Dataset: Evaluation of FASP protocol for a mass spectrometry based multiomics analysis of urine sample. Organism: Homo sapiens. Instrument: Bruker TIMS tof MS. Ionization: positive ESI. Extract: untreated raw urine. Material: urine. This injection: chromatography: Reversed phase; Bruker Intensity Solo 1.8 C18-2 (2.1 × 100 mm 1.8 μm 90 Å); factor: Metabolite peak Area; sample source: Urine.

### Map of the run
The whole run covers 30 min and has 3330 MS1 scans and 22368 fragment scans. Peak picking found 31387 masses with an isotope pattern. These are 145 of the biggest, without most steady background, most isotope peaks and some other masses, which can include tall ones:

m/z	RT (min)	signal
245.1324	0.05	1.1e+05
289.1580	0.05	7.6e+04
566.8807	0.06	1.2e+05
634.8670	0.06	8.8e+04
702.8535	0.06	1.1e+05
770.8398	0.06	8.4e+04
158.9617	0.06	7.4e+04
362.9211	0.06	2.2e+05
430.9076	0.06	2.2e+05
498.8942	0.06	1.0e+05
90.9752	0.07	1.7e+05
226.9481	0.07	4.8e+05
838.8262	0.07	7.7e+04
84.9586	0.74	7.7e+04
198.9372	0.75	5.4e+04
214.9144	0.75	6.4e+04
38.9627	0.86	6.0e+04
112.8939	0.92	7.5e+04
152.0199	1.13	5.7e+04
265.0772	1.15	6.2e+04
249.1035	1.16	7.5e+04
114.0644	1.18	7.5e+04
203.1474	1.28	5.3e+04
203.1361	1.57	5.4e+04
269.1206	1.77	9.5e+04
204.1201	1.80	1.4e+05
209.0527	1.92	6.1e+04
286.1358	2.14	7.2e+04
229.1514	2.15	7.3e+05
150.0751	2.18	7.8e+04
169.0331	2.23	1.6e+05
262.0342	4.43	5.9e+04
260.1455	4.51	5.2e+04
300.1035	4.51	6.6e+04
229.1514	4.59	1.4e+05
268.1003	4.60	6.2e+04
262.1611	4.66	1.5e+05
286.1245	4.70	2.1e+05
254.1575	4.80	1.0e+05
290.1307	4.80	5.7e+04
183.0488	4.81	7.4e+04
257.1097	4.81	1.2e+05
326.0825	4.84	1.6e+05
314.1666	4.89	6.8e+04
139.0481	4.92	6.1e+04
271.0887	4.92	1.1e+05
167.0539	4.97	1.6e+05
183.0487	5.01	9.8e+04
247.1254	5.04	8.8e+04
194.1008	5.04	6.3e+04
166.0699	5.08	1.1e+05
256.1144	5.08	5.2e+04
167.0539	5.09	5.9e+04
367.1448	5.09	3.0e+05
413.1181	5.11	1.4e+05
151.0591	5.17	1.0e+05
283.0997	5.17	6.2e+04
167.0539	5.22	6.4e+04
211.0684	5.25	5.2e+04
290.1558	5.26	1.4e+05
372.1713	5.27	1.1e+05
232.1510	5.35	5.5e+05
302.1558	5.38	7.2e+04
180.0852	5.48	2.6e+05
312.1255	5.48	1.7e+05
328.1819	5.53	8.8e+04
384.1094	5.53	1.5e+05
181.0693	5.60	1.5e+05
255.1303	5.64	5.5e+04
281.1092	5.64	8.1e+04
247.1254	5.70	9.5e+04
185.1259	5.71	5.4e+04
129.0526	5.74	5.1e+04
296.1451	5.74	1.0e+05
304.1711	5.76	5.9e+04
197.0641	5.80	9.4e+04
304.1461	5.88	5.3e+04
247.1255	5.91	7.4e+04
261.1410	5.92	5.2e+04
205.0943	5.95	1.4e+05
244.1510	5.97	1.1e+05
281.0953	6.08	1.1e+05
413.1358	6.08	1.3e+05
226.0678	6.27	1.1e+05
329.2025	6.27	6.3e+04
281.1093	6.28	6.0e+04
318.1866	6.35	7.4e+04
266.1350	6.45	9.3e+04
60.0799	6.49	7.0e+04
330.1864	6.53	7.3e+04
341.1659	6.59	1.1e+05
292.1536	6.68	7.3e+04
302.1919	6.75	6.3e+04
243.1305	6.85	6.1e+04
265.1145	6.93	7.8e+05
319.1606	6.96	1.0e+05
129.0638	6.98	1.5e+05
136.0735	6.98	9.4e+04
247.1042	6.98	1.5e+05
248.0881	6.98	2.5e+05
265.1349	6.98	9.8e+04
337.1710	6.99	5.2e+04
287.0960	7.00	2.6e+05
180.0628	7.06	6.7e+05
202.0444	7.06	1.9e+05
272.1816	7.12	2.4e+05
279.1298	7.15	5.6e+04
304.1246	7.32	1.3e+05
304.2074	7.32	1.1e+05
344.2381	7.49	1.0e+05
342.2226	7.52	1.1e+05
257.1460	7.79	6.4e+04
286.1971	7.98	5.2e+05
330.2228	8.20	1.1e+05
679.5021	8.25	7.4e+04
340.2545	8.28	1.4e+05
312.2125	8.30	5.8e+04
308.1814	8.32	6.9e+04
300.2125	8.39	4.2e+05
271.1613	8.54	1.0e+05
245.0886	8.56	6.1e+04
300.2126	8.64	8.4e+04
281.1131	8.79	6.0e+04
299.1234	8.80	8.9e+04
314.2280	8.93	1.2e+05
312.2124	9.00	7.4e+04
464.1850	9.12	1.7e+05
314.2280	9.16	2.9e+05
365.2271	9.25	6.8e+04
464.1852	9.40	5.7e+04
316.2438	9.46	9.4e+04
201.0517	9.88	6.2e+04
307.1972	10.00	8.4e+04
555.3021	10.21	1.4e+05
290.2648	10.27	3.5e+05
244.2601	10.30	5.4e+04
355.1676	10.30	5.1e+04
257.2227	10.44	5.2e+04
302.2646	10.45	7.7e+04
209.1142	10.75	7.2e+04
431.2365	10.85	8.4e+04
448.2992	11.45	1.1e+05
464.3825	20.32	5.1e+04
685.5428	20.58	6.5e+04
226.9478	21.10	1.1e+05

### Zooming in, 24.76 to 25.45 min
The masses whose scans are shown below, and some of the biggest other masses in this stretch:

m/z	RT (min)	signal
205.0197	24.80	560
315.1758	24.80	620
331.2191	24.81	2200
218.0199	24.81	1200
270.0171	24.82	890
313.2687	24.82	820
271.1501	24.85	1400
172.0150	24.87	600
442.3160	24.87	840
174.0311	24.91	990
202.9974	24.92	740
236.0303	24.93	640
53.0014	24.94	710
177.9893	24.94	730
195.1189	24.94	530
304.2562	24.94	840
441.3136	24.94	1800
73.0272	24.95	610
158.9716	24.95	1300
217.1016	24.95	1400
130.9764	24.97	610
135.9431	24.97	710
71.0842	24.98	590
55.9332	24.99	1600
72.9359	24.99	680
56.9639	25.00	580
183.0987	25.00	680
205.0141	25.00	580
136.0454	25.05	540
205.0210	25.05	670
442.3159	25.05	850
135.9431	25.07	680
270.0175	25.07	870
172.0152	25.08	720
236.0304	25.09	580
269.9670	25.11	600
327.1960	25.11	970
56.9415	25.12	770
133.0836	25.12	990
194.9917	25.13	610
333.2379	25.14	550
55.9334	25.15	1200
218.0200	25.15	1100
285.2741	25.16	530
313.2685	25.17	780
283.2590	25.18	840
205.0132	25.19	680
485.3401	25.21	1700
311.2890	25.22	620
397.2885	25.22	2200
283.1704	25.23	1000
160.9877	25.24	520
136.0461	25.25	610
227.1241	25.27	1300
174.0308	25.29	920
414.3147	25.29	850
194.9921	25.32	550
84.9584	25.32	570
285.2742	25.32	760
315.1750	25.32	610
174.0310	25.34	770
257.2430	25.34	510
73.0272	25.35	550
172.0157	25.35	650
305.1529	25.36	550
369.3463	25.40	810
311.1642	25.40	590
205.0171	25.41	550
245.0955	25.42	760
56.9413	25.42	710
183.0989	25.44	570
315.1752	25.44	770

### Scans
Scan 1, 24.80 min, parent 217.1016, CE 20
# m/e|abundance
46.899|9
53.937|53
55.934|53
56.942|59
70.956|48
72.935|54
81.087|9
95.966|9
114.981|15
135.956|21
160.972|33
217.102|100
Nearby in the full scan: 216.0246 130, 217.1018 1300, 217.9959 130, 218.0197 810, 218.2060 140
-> Reads as inorganic or metal-containing ion. This scan alone may not settle the call. (p = 0.78)

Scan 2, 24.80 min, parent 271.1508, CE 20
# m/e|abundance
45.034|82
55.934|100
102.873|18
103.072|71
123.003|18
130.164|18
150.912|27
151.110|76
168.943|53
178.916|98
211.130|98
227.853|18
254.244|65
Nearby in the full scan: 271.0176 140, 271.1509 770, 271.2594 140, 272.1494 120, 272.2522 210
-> Mass differences fit C2H4O2 to 211.130. By mass alone: 45.034 C2H5O+. No formula scored well. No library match.

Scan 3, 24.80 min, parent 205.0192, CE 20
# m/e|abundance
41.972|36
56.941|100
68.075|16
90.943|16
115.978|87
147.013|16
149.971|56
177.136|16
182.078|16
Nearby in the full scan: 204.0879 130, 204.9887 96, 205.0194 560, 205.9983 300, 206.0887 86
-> Reads as inorganic or metal-containing ion. (p = 0.65)

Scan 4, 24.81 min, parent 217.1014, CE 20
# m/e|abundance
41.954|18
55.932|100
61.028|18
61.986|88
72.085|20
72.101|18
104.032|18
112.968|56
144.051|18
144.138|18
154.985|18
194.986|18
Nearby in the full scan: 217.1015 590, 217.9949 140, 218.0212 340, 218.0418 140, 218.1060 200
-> Reads as inorganic or metal-containing ion. This scan alone may not settle the call. (p = 0.78)

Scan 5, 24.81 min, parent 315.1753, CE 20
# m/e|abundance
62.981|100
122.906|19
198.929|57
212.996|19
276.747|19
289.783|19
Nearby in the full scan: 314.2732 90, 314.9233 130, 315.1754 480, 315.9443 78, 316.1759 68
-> Tentative composition C14H28NaO6+. Some main peaks are unassigned, so the spectrum may be mixed.

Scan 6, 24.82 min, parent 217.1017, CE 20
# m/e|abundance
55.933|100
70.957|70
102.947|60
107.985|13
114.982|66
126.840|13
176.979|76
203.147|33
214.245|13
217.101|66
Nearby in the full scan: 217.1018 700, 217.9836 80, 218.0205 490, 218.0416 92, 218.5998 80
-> Reads as inorganic or metal-containing ion. This scan alone may not settle the call. (p = 0.78)

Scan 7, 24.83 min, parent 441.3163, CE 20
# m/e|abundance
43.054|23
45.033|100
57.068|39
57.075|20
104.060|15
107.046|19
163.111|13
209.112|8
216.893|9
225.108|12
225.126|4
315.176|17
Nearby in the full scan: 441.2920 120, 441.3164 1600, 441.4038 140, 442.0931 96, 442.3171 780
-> By mass alone: 45.033 C2H5O+, 43.054 C3H7+. No formula scored well. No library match.

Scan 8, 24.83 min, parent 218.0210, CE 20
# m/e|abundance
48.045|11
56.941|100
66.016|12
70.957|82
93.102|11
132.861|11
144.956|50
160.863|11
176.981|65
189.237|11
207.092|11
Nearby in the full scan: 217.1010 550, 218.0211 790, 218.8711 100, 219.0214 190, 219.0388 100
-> Reads as inorganic or metal-containing ion. (p = 0.65)

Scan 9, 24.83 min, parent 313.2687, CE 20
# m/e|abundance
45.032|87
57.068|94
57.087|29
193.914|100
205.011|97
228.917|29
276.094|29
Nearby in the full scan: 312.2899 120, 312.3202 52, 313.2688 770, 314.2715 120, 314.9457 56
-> Tentative composition C19H37O3+. This scan alone may not settle the call. Some main peaks are unassigned, so the spectrum may be mixed.

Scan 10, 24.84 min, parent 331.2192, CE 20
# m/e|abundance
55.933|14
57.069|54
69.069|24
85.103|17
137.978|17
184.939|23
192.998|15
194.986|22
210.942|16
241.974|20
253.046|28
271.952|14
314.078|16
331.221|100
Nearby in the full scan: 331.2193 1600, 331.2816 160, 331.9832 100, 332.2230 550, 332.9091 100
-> By mass alone: 69.069 C5H9+, 57.069 C4H9+. No formula scored well. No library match.

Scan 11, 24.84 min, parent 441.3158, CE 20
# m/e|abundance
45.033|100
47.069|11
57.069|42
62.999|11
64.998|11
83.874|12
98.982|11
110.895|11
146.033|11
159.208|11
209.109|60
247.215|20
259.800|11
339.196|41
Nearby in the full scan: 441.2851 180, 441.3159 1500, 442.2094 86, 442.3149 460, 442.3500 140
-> By mass alone: 57.069 C4H9+, 45.033 C2H5O+. No formula scored well. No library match.

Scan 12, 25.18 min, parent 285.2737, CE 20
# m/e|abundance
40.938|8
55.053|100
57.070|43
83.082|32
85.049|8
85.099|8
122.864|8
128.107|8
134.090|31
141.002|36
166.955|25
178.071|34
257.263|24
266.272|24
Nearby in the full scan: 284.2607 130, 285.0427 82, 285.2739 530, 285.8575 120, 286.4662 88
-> By mass alone: 57.070 C4H9+, 55.053 C4H7+. No formula scored well. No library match.

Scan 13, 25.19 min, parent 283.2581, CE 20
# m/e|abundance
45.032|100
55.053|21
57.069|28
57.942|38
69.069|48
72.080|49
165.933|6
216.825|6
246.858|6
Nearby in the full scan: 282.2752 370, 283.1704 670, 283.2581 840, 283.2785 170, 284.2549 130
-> By mass alone: 72.080 C4H10N+, 69.069 C5H9+, 57.069 C4H9+, 55.053 C4H7+, 45.032 C2H5O+. No formula scored well. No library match. The spectrum may be mixed.

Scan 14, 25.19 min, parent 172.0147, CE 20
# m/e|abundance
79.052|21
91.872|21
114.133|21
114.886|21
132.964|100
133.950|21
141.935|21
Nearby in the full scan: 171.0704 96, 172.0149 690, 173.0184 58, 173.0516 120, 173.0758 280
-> Reads as inorganic or metal-containing ion. (p = 0.65)

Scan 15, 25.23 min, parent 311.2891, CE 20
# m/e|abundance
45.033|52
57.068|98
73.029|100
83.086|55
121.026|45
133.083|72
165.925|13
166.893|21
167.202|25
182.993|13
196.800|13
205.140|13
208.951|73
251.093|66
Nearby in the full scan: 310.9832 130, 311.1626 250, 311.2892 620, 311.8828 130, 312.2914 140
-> By mass alone: 83.086 C6H11+, 73.029 C3H5O2+, 57.068 C4H9+, 45.033 C2H5O+. No formula scored well. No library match. The spectrum may be mixed.

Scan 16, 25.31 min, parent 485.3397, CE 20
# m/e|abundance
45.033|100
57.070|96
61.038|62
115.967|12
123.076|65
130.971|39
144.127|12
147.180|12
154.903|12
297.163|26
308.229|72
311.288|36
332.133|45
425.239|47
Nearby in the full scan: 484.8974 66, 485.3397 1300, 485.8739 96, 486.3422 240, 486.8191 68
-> By mass alone: 57.070 C4H9+, 45.033 C2H5O+. No formula scored well. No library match.

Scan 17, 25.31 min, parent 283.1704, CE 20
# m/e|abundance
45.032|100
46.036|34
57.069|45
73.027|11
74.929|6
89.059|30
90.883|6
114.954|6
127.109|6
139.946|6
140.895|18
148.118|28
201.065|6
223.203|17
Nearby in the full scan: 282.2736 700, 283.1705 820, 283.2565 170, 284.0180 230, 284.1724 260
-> Likely formula C12H26O7 ([M+H]+, ion C12H27O7+). This scan alone may not settle the call. (p = 0.78).
Chance of each structure for C12H26O7 [M+H]+: Hexaethylene glycol, OCCOCCOCCOCCOCCOCCO, p=18%; OCCOCC(CCO)(COCCO)COCCO, p=8%; not listed, p=74%
Assigned peaks: 89.059 C4H9O2+; 73.027 C3H5O2+; 57.069 C4H9+; 45.032 C2H5O+

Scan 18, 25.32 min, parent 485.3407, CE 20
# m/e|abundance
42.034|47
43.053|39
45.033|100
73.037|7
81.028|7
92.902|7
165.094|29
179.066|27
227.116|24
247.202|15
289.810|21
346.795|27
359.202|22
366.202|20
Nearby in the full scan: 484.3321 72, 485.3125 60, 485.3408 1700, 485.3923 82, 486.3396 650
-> By mass alone: 45.033 C2H5O+, 43.053 C3H7+, 42.034 C2H4N+. No formula scored well. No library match.

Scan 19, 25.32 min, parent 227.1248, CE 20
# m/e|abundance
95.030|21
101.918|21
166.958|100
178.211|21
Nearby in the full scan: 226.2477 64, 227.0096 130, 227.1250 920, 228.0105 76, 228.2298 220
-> Tentative composition C12H19O4+. This scan alone may not settle the call. Some main peaks are unassigned, so the spectrum may be mixed.

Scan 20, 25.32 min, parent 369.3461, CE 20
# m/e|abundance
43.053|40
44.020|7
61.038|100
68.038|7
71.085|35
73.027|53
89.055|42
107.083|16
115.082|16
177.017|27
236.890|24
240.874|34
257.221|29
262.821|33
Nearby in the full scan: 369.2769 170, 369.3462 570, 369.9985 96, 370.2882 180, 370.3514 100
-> By mass alone: 73.027 C3H5O2+, 71.085 C5H11+, 43.053 C3H7+. No formula scored well. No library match.

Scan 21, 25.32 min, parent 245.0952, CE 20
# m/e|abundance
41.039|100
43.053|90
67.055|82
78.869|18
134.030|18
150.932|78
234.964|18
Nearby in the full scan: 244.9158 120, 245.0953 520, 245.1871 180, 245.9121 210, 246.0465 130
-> By mass alone: 67.055 C5H7+, 43.053 C3H7+, 41.039 C3H5+. Ranked ion formulas (unconfirmed): C18H13O+ 0.72. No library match. The spectrum may be mixed.

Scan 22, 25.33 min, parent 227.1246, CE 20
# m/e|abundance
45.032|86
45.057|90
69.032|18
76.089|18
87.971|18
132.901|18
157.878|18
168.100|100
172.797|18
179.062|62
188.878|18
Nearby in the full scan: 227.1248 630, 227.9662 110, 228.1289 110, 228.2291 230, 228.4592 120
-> Tentative composition C12H19O4+. This scan alone may not settle the call. Some main peaks are unassigned, so the spectrum may be mixed.

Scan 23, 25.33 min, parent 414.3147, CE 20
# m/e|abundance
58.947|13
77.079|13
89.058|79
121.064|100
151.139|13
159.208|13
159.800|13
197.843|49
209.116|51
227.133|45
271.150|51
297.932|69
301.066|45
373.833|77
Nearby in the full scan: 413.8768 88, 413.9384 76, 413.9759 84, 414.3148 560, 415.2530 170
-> Tentative composition C23H44NO5+. This scan alone may not settle the call. Some main peaks are unassigned, so the spectrum may be mixed.

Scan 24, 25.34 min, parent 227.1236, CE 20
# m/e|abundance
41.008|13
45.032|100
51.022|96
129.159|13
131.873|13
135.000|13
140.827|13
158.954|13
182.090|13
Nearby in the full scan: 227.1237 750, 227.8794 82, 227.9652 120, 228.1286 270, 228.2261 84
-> By mass alone: 45.032 C2H5O+. No formula scored well. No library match.

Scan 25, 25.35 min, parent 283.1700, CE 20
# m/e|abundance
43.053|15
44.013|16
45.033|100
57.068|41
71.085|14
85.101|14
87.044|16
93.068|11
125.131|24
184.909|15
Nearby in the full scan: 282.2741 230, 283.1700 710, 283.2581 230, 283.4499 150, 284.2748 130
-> Likely formula C12H26O7 ([M+H]+, ion C12H27O7+). This scan alone may not settle the call. (p = 0.78) The spectrum may be mixed.
Chance of each structure for C12H26O7 [M+H]+: Hexaethylene glycol, OCCOCCOCCOCCOCCOCCO, p=18%; OCCOCC(CCO)(COCCO)COCCO, p=8%; not listed, p=74%
Assigned peaks: 125.131 C9H17+; 93.068 C7H9+; 87.044 C4H7O2+; 85.101 C6H13+; 71.085 C5H11+; 57.068 C4H9+; 45.033 C2H5O+; 43.053 C3H7+

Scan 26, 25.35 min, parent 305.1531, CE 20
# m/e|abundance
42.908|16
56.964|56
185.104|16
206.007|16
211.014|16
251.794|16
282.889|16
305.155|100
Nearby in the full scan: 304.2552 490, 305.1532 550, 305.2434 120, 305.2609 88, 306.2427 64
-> Tentative composition C12H26NaO7+. Another ion of the same compound would help confirm this. Some main peaks are unassigned, so the spectrum may be mixed.

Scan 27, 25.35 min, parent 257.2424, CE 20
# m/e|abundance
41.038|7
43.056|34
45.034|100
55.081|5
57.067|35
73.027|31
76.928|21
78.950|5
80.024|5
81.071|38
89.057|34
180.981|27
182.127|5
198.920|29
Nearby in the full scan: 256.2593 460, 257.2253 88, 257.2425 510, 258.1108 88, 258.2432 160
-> By mass alone: 45.034 C2H5O+, 43.056 C3H7+, 41.038 C3H5+. No formula scored well. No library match.

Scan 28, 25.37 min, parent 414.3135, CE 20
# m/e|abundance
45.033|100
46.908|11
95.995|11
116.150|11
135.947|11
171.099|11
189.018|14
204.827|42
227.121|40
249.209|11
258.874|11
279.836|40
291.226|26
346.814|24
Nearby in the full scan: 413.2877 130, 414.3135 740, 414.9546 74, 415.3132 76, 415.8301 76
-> Tentative composition C23H44NO5+. This scan alone may not settle the call. Some main peaks are unassigned, so the spectrum may be mixed.

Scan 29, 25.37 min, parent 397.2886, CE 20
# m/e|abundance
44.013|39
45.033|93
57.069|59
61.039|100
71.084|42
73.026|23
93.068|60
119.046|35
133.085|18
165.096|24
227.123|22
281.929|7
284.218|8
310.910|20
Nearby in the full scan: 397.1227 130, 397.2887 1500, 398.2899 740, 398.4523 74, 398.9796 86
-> By mass alone: 71.084 C5H11+, 57.069 C4H9+, 45.033 C2H5O+. No formula scored well. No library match.

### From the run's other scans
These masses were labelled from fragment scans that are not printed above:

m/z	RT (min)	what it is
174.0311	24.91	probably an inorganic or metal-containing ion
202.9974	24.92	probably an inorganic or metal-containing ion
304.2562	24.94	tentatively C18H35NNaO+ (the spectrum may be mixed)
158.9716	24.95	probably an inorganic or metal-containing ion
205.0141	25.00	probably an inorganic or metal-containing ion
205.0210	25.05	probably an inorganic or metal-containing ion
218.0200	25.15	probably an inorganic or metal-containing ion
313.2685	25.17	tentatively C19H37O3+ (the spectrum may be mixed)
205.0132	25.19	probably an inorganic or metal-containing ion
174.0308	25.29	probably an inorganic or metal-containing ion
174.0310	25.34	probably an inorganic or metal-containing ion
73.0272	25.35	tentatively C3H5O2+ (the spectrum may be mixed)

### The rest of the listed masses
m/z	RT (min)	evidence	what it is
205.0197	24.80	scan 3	probably an inorganic or metal-containing ion
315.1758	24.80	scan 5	tentatively C14H28NaO6+ (the spectrum may be mixed)
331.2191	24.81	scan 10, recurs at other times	unknown (perhaps background, or a peak's tail)
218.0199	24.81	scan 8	probably an inorganic or metal-containing ion
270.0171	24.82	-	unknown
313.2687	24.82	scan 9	tentatively C19H37O3+ (the spectrum may be mixed)
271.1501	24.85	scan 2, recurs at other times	unknown (perhaps background, or a peak's tail)
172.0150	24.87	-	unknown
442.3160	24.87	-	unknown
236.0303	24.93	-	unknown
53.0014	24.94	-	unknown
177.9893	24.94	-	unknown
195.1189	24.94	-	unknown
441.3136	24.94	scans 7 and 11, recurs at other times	unknown (perhaps background, or a peak's tail)
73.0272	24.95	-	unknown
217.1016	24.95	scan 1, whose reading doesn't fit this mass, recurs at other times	unknown (perhaps background, or a peak's tail)
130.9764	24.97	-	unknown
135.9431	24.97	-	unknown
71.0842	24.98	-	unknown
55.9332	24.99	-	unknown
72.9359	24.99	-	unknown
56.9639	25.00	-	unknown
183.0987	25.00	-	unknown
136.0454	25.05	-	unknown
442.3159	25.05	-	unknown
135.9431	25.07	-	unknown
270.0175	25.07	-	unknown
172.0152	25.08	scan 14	probably an inorganic or metal-containing ion
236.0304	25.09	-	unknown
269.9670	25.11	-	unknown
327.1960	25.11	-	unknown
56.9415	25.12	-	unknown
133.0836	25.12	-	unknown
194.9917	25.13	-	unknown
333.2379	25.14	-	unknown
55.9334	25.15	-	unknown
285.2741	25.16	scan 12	unknown
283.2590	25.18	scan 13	unknown
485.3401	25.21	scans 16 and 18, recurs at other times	unknown (perhaps background, or a peak's tail)
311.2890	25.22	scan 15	unknown
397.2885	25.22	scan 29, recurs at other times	unknown (perhaps background, or a peak's tail)
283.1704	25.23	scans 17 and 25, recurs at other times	probably C12H26O7 [M+H]+ (perhaps background, or a peak's tail)
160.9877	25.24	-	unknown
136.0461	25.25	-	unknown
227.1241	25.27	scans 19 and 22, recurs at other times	tentatively C12H19O4+ (the spectrum may be mixed) (perhaps background, or a peak's tail)
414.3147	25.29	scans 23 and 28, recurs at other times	tentatively C23H44NO5+ (the spectrum may be mixed) (perhaps background, or a peak's tail)
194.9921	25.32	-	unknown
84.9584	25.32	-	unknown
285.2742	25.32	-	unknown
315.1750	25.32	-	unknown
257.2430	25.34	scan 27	unknown
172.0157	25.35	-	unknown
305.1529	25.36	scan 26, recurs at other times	tentatively C12H26NaO7+ (the spectrum may be mixed) (perhaps background, or a peak's tail)
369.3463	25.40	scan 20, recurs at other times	unknown (perhaps background, or a peak's tail)
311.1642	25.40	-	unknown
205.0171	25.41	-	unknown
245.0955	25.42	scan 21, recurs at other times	unknown (perhaps background, or a peak's tail)
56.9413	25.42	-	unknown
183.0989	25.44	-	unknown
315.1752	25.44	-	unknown